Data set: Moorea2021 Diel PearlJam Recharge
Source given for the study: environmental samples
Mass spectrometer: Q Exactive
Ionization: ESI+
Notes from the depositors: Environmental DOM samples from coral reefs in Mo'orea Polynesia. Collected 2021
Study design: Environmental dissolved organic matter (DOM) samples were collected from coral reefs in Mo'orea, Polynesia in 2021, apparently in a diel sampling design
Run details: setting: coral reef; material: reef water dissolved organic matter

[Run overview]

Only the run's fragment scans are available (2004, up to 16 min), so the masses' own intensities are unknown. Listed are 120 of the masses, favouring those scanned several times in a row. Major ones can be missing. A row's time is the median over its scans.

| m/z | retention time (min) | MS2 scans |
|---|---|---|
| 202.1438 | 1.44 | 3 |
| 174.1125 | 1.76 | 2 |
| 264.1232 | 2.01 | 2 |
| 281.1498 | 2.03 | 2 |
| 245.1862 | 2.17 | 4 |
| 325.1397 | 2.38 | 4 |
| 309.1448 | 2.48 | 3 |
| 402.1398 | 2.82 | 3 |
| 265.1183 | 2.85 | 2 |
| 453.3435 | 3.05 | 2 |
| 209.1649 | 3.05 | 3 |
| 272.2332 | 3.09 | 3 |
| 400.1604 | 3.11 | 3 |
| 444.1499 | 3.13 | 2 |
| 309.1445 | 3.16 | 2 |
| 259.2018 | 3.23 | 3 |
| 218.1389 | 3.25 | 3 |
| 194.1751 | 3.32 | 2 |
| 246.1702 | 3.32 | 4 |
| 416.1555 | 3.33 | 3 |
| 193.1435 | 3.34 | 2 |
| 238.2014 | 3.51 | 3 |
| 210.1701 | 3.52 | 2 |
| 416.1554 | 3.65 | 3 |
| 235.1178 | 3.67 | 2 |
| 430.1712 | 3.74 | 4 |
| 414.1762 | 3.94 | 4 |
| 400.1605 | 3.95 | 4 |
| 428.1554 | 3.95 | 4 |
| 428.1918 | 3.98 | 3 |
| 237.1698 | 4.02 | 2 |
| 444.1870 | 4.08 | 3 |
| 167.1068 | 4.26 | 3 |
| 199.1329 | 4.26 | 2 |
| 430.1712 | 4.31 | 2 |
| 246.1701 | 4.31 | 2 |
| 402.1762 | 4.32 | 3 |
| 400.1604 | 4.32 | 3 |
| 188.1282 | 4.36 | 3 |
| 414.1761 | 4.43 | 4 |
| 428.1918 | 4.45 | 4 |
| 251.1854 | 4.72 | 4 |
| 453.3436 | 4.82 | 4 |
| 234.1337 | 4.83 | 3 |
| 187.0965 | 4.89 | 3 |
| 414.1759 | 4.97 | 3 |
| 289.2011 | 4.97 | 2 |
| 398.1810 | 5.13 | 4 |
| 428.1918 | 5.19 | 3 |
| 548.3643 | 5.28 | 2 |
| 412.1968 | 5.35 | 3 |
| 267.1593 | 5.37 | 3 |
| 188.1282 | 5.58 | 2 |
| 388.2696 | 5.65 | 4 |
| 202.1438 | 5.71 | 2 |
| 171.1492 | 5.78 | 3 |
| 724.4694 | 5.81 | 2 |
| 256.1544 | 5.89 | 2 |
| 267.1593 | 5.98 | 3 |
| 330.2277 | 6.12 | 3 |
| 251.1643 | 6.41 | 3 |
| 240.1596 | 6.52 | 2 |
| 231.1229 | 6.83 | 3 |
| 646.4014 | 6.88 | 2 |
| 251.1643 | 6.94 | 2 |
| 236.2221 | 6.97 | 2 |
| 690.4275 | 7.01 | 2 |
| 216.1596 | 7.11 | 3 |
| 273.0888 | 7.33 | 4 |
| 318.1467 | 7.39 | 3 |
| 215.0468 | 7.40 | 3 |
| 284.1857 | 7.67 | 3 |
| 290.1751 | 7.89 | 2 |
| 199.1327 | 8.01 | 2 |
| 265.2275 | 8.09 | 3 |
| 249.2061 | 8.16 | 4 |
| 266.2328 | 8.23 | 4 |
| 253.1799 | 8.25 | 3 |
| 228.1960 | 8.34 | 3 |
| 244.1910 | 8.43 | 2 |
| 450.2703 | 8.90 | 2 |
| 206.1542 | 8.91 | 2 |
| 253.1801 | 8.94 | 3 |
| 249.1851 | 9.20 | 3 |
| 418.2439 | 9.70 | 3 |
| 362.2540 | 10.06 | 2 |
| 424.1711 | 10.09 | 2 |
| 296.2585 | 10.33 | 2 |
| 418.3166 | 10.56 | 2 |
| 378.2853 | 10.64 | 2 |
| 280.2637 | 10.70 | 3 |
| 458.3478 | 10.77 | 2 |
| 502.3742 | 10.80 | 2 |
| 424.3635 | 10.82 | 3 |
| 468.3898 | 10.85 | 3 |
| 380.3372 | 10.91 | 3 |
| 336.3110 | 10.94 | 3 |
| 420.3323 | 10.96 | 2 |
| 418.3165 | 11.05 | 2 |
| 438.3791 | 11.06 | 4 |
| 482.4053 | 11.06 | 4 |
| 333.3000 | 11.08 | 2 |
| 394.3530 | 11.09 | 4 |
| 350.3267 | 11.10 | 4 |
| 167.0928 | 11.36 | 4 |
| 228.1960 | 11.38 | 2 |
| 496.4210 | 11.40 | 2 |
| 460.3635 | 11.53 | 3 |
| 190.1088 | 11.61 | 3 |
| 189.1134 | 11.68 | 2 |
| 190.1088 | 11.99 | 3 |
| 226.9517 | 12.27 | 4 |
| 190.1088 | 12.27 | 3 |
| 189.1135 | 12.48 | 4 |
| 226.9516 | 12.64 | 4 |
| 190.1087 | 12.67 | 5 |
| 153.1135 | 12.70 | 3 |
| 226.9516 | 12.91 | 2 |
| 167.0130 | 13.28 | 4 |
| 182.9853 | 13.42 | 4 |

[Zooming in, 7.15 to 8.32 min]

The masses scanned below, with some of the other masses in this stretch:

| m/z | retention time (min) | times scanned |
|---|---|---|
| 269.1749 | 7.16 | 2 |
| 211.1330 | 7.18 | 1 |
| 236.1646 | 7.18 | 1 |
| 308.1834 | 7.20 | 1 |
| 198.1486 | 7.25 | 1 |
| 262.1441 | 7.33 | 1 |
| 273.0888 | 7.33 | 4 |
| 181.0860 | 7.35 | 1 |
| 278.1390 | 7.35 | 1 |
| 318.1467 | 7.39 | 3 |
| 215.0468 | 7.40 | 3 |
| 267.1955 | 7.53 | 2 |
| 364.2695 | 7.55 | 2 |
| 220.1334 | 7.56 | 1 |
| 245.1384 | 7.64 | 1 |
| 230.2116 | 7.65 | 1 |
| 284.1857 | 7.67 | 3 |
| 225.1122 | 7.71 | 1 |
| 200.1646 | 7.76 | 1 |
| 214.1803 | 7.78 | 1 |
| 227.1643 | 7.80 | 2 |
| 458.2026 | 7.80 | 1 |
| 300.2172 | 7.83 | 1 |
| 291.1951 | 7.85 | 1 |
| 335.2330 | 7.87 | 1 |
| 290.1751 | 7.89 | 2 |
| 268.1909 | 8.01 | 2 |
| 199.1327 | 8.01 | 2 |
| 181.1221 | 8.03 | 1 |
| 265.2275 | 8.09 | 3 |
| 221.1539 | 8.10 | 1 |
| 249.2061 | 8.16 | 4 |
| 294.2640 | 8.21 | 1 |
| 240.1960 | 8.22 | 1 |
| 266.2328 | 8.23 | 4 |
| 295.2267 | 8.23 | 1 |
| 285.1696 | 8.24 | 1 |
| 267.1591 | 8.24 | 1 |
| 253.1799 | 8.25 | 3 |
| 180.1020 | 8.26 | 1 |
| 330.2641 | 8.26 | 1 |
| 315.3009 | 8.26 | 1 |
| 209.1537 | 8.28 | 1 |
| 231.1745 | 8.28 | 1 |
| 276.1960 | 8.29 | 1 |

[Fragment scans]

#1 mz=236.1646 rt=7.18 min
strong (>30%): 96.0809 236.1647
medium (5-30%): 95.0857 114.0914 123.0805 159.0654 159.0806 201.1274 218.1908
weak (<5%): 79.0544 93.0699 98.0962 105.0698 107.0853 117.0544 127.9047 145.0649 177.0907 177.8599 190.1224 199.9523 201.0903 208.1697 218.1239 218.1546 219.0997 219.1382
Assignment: Composition C14H22NO2+; not identified further.
Peak assignments: 236.1647 = precursor; 219.1382 = C14H19O2+ (NH3 lost); 218.1546 = C14H20NO+ (H2O lost); 208.1697 = C13H22NO+ (CO lost); 201.1274 = C14H17O+ (H2O + NH3 lost); 177.0907 = C11H13O2+ (C3H9N lost); 159.0806 = C11H11O+; 123.0805 = C8H11O+ (C6H11NO lost); 114.0914 = C6H12NO+ (C8H10O lost); 105.0698 = C8H9+ (C6H13NO2 lost); 96.0809 = C6H10N+ (C8H12O2 lost); 95.0857 = C7H11+ (C7H11NO2 lost); 79.0544 = C6H7+ (C8H15NO2 lost)

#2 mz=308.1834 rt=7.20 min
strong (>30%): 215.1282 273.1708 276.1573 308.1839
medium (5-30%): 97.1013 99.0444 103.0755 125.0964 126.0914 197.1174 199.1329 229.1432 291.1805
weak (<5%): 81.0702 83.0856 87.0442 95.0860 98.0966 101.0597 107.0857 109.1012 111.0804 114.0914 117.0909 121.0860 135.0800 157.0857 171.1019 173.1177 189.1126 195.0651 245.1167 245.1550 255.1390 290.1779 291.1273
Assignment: Composition C15H27NNaO4+; not identified further. This ion alone may not settle the call.
Peak assignments: 308.1839 = precursor; 276.1573 = C14H23NNaO3+ (CH4O lost); 229.1432 = C12H21O4+ (C3H6NNa lost); 215.1282 = C11H19O4+ (C4H8NNa lost); 199.1329 = C11H19O3+ (C4H8NNaO lost); 197.1174 = C11H17O3+ (C4H10NNaO lost); 126.0914 = C7H12NO+ (C8H15NaO3 lost); 125.0964 = C8H13O+ (C7H14NNaO3 lost); 107.0857 = C8H11+; 103.0755 = C5H11O2+; 99.0444 = C5H7O2+; 97.1013 = C7H13+

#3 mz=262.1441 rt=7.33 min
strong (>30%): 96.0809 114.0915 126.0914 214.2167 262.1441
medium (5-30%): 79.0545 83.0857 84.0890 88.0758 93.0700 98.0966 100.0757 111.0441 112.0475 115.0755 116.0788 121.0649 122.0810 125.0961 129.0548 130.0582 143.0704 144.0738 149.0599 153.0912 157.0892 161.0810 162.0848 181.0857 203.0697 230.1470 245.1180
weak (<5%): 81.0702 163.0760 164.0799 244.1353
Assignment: Composition C15H20NO3+; not identified further.
Peak assignments: 262.1441 = precursor; 245.1180 = C15H17O3+ (NH3 lost); 203.0697 = C12H11O3+ (C3H9N lost); 181.0857 = C10H13O3+ (C5H7N lost); 163.0760 = C10H11O2+ (C5H9NO lost); 157.0892 = C11H11N+•; 153.0912 = C9H13O2+ (C6H7NO lost); 149.0599 = C9H9O2+ (C6H11NO lost); 143.0704 = C7H11O3+ (C8H9N lost); 129.0548 = C6H9O3+ (C9H11N lost); 126.0914 = C7H12NO+ (C8H8O2 lost); 125.0961 = C8H13O+ (C7H7NO2 lost); 122.0810 = C4H12NO3+ (C11H8 lost); 121.0649 = C8H9O+ (C7H11NO2 lost); 115.0755 = C6H11O2+ (C9H9NO lost); 114.0915 = C6H12NO+ (C9H8O2 lost); 111.0441 = C6H7O2+ (C9H13NO lost); 100.0757 = C5H10NO+ (C10H10O2 lost); 98.0966 = C6H12N+ (C9H8O3 lost); 96.0809 = C6H10N+ (C9H10O3 lost); 93.0700 = C7H9+ (C8H11NO3 lost); 88.0758 = C4H10NO+ (C11H10O2 lost); 83.0857 = C6H11+ (C9H9NO3 lost); 81.0702 = C6H9+ (C9H11NO3 lost); 79.0545 = C6H7+ (C9H13NO3 lost)

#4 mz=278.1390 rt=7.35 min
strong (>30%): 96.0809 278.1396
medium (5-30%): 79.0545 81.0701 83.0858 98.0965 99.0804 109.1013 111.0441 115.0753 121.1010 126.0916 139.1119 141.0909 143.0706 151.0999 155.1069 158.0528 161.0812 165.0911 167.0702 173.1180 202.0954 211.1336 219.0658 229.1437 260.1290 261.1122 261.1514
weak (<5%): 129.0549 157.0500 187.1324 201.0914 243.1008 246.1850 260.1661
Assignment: Composition C15H20NO4+; not identified further.
Peak assignments: 278.1396 = precursor; 261.1122 = C15H17O4+ (NH3 lost); 260.1290 = C15H18NO3+ (H2O lost); 243.1008 = C15H15O3+ (H2O + NH3 lost); 219.0658 = C12H11O4+ (C3H9N lost); 211.1336 = C12H19O3+ (C3HNO lost); 201.0914 = C13H13O2+ (C2H7NO2 lost); 173.1180 = C9H17O3+ (C6H3NO lost); 167.0702 = C9H11O3+ (C6H9NO lost); 165.0911 = C10H13O2+ (C5H7NO2 lost); 161.0812 = C7H13O4+ (C8H7N lost); 157.0500 = C7H9O4+ (C8H11N lost); 155.1069 = C9H15O2+ (C6H5NO2 lost); 143.0706 = C7H11O3+ (C8H9NO lost); 141.0909 = C8H13O2+ (C7H7NO2 lost); 139.1119 = C9H15O+ (C6H5NO3 lost); 129.0549 = C6H9O3+ (C9H11NO lost); 126.0916 = C7H12NO+ (C8H8O3 lost); 121.1010 = C9H13+ (C6H7NO4 lost); 115.0753 = C6H11O2+ (C9H9NO2 lost); 111.0441 = C6H7O2+ (C9H13NO2 lost); 109.1013 = C8H13+ (C7H7NO4 lost); 99.0804 = C6H11O+ (C9H9NO3 lost); 98.0965 = C6H12N+ (C9H8O4 lost); 96.0809 = C6H10N+ (C9H10O4 lost); 83.0858 = C6H11+ (C9H9NO4 lost); 81.0701 = C6H9+ (C9H11NO4 lost); 79.0545 = C6H7+ (C9H13NO4 lost)

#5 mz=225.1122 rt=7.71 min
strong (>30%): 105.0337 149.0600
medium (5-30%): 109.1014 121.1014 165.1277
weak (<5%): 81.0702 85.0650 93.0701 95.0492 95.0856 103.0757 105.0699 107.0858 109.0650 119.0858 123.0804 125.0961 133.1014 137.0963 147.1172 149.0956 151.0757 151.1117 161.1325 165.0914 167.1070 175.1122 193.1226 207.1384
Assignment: Likely formula C12H16O4 ([M+H]+, ion C12H17O4+).
Structure candidates for C12H16O4 [M+H]+, most likely first: 48% 2-(2-methoxyethoxy)ethyl benzoate, COCCOCCOC(=O)c1ccccc1; 52% something else
Peak assignments: 149.0600 = C9H9O2+ (C3H8O2 lost); 121.1014 = C9H13+ (C3H4O4 lost); 109.1014 = C8H13+ (C4H4O4 lost); 107.0858 = C8H11+ (C4H6O4 lost); 105.0337 = C7H5O+ (C5H12O3 lost)

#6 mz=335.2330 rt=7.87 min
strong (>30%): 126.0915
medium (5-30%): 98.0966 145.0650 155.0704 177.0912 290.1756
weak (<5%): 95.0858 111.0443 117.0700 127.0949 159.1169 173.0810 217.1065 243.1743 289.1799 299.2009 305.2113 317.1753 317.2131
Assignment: Composition C19H31N2O3+; not identified further.
Peak assignments: 290.1756 = C17H24NO3+ (C2H7N lost); 289.1799 = C18H25O3+ (CH6N2 lost); 177.0912 = C11H13O2+ (C8H18N2O lost); 155.0704 = C8H11O3+ (C11H20N2 lost); 145.0650 = C10H9O+ (C9H22N2O2 lost); 126.0915 = C7H12NO+; 117.0700 = C9H9+; 98.0966 = C6H12N+

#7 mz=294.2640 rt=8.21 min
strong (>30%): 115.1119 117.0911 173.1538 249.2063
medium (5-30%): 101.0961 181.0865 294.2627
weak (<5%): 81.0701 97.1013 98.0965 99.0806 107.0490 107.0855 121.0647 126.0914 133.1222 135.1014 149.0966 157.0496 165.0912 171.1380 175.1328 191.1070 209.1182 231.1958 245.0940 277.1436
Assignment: Likely formula C15H32O4 ([M+NH4]+, ion C15H36NO4+).
Structure candidates for C15H32O4 [M+NH4]+, most likely first: 11% 1-[2-[2-(2-ethoxypropoxy)propoxy]propoxy]butane, CCCCOCC(C)OCC(C)OCC(C)OCC; 89% something else
Peak assignments: 294.2627 = precursor; 249.2063 = C13H29O4+ (C2H7N lost); 117.0911 = C6H13O2+; 115.1119 = C7H15O+; 101.0961 = C6H13O+; 97.1013 = C7H13+

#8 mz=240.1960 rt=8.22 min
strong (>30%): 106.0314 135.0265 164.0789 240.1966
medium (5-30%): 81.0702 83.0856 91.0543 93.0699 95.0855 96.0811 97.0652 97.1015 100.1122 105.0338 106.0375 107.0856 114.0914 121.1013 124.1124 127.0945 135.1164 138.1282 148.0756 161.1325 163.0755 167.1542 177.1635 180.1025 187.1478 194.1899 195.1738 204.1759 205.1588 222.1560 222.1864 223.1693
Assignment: Composition C14H26NO2+; not identified further.

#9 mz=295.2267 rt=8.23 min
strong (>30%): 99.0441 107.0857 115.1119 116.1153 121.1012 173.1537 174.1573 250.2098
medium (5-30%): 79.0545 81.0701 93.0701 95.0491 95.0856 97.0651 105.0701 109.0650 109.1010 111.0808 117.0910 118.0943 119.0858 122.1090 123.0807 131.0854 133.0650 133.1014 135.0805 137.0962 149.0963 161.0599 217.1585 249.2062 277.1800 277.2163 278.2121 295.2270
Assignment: Composition C18H31O3+; not identified further.
Peak assignments: 295.2270 = precursor; 277.2163 = C18H29O2+ (H2O lost); 217.1585 = C15H21O+; 173.1537 = C10H21O2+ (C8H10O lost); 149.0963 = C10H13O+ (C8H18O2 lost); 137.0962 = C9H13O+ (C9H18O2 lost); 135.0805 = C9H11O+ (C9H20O2 lost); 133.1014 = C10H13+ (C8H18O3 lost); 133.0650 = C9H9O+; 131.0854 = C10H11+; 123.0807 = C8H11O+ (C10H20O2 lost); 121.1012 = C9H13+ (C9H18O3 lost); 119.0858 = C9H11+ (C9H20O3 lost); 117.0910 = C6H13O2+ (C12H18O lost); 115.1119 = C7H15O+ (C11H16O2 lost); 111.0808 = C7H11O+ (C11H20O2 lost); 109.1010 = C8H13+ (C10H18O3 lost); 109.0650 = C7H9O+ (C11H22O2 lost); 107.0857 = C8H11+ (C10H20O3 lost); 105.0701 = C8H9+ (C10H22O3 lost); 99.0441 = C5H7O2+ (C13H24O lost); 97.0651 = C6H9O+ (C12H22O2 lost); 95.0856 = C7H11+; 95.0491 = C6H7O+; 93.0701 = C7H9+; 81.0701 = C6H9+; 79.0545 = C6H7+

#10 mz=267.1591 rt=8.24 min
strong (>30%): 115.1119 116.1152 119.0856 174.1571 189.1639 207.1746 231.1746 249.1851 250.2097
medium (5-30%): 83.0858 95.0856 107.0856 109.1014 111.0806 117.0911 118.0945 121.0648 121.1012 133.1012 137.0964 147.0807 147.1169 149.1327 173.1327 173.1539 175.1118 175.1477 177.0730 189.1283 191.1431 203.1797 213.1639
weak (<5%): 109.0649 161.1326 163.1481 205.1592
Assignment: Likely formula C15H22O4 ([M+H]+, ion C15H23O4+). Much of the strong signal is not assigned to this ion.

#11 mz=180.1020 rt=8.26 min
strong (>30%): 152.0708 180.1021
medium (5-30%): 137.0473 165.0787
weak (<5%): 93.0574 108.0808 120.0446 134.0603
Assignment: [M+H]+ of C10H13NO2; best candidate, uncertain: ethyl 4-(methylamino)benzoate, CCOC(=O)c1ccc(NC)cc1.
Structure candidates for C10H13NO2 [M+H]+, most likely first: 54% ethyl 4-(methylamino)benzoate, CCOC(=O)c1ccc(NC)cc1; 46% something else
Peak assignments: 180.1021 = precursor; 165.0787 = C9H11NO2+•; 152.0708 = C8H10NO2+ (C2H4 lost); 137.0473 = C7H7NO2+•; 120.0446 = C7H6NO+ (C3H8O lost)

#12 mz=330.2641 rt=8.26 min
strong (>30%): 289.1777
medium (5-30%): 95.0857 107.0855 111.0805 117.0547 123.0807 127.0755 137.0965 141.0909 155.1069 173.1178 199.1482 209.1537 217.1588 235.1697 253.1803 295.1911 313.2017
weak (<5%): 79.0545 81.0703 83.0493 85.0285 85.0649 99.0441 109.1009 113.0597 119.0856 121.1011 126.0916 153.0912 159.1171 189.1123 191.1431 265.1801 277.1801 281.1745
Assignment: Ion formula probably C18H36NO4+. Much of the strong signal is not assigned to this ion.

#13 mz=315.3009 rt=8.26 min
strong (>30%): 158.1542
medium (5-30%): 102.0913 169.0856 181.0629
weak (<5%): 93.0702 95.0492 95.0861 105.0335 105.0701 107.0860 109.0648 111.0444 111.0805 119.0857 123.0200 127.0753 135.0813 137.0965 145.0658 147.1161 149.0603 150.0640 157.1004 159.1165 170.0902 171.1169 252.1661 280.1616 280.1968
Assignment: Possibly a dimer of the ion at 158.1542. Ranked ion formulas (unconfirmed): C18H39N2O2+ 0.47. Fragments with one fitting formula: 158.1542 C9H20NO+, 102.0913 C5H12NO+.

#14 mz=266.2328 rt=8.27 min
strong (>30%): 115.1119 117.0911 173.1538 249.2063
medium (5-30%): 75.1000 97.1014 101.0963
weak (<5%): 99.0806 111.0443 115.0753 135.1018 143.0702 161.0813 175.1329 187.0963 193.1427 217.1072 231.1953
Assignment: Likely Tri(propylene glycol) butyl ether, CCCCOCC(C)OCC(C)OCC(C)O (C13H28O4, [M+NH4]+).
Structure candidates for C13H28O4 [M+NH4]+, most likely first: 71% Tri(propylene glycol) butyl ether, CCCCOCC(C)OCC(C)OCC(C)O; 8% 3-[3-(3-butoxypropoxy)propoxy]propan-1-ol, CCCCOCCCOCCCOCCCO; 21% something else
Peak assignments: 249.2063 = C13H29O4+ (NH3 lost); 173.1538 = C10H21O2+ (piece *C(C)COC(C)COCCCC); 117.0911 = C6H13O2+ (piece *CC(C)OCC(C)O); 115.1119 = C7H15O+ (piece *C(C)COCCCC); 101.0963 = C6H13O+; 97.1014 = C7H13+

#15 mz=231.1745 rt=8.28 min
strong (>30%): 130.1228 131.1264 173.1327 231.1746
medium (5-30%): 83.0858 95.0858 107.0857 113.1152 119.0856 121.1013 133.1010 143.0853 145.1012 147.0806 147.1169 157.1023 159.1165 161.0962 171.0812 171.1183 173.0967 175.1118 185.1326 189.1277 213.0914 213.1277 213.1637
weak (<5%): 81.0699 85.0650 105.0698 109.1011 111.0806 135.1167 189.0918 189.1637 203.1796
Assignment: Composition C16H23O+; not identified further.
Peak assignments: 231.1746 = precursor; 213.1637 = C16H21+ (H2O lost); 203.1796 = C15H23+ (CO lost); 189.1637 = C14H21+ (C2H2O lost); 189.1277 = C13H17O+ (C3H6 lost); 185.1326 = C14H17+ (C2H6O lost); 175.1118 = C12H15O+ (C4H8 lost); 173.1327 = C13H17+ (C3H6O lost); 173.0967 = C12H13O+ (C4H10 lost); 161.0962 = C11H13O+ (C5H10 lost); 159.1165 = C12H15+ (C4H8O lost); 157.1023 = C12H13+ (C4H10O lost); 147.1169 = C11H15+ (C5H8O lost); 147.0806 = C10H11O+ (C6H12 lost); 145.1012 = C11H13+ (C5H10O lost); 143.0853 = C11H11+ (C5H12O lost); 135.1167 = C10H15+ (C6H8O lost); 133.1010 = C10H13+ (C6H10O lost); 121.1013 = C9H13+ (C7H10O lost); 119.0856 = C9H11+ (C7H12O lost); 111.0806 = C7H11O+ (C9H12 lost); 109.1011 = C8H13+ (C8H10O lost); 107.0857 = C8H11+ (C8H12O lost); 105.0698 = C8H9+ (C8H14O lost); 95.0858 = C7H11+ (C9H12O lost); 85.0650 = C5H9O+ (C11H14 lost); 83.0858 = C6H11+ (C10H12O lost); 81.0699 = C6H9+ (C10H14O lost)

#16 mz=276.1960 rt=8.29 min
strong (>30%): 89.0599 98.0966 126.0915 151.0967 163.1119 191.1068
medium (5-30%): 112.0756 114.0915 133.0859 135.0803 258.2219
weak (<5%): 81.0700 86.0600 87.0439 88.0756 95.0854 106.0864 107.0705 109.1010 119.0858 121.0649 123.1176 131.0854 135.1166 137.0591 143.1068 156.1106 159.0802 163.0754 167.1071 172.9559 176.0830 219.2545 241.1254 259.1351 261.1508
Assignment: Ion formula probably C17H26NO2+.
Peak assignments: 191.1068 = C12H15O2+ (C5H11N lost); 163.1119 = C11H15O+ (C6H11NO lost); 135.0803 = C9H11O+ (C8H15NO lost); 126.0915 = C7H12NO+ (C10H14O lost); 114.0915 = C6H12NO+ (C11H14O lost); 112.0756 = C6H10NO+ (C11H16O lost); 98.0966 = C6H12N+ (C11H14O2 lost); 86.0600 = C4H8NO+ (C13H18O lost)

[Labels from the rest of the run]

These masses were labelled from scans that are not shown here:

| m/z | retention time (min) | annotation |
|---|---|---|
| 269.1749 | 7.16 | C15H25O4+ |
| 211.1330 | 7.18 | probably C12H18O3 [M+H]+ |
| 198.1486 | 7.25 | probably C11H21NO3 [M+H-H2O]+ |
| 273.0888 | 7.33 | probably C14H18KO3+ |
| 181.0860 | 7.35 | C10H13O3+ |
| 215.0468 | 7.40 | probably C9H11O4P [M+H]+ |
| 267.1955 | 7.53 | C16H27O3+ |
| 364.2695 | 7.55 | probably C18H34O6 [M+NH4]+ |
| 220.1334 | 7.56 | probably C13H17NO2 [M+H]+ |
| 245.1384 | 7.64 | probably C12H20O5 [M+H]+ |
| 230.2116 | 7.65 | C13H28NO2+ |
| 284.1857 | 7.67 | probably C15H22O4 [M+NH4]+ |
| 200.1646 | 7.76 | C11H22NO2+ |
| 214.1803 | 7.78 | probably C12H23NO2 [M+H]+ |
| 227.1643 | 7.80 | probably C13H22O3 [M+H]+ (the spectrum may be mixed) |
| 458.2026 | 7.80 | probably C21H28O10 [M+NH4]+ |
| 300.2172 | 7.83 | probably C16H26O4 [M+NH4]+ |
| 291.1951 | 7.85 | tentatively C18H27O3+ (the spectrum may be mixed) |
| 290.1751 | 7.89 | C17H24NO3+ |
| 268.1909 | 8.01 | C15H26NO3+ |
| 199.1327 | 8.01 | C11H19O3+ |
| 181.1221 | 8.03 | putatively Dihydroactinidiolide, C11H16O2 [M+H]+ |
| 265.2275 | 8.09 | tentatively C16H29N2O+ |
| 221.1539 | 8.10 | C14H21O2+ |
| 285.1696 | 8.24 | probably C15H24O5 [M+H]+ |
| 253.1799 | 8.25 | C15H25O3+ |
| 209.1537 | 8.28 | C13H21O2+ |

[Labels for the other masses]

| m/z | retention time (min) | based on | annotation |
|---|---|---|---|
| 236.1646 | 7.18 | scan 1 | C14H22NO2+ |
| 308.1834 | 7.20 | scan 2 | probably C15H27NNaO4+ |
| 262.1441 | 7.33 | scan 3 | C15H20NO3+ |
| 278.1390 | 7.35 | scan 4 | C15H20NO4+ |
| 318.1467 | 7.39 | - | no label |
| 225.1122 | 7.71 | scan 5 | probably C12H16O4 [M+H]+ |
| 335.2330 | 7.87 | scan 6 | C19H31N2O3+ |
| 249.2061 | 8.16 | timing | probably [M+H]+ of the molecule that gives 266.2328 (likely Tri(propylene glycol) butyl ether), usually a lab contaminant |
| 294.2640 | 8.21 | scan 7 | probably C15H32O4 [M+NH4]+ |
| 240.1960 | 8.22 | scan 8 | probably C14H26NO2+ |
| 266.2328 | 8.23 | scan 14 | likely Tri(propylene glycol) butyl ether, C13H28O4 [M+NH4]+, usually a lab contaminant |
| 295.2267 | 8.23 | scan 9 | C18H31O3+ |
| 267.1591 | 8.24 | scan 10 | probably C15H22O4 [M+H]+ (the spectrum may be mixed) |
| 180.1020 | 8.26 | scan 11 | tentatively ethyl 4-(methylamino)benzoate, C10H13NO2 [M+H]+ |
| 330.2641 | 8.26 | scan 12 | tentatively C18H36NO4+ (the spectrum may be mixed) |
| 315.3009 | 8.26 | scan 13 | no label |
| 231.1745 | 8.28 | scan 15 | C16H23O+ |
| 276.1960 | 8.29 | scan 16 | tentatively C17H26NO2+ |

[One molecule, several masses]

- At 8.23 min, 2 masses probably come from one molecule, likely Tri(propylene glycol) butyl ether (C13H28O4), usually a lab contaminant: 266.2328 [M+NH4]+ and 249.2061 [M+H]+.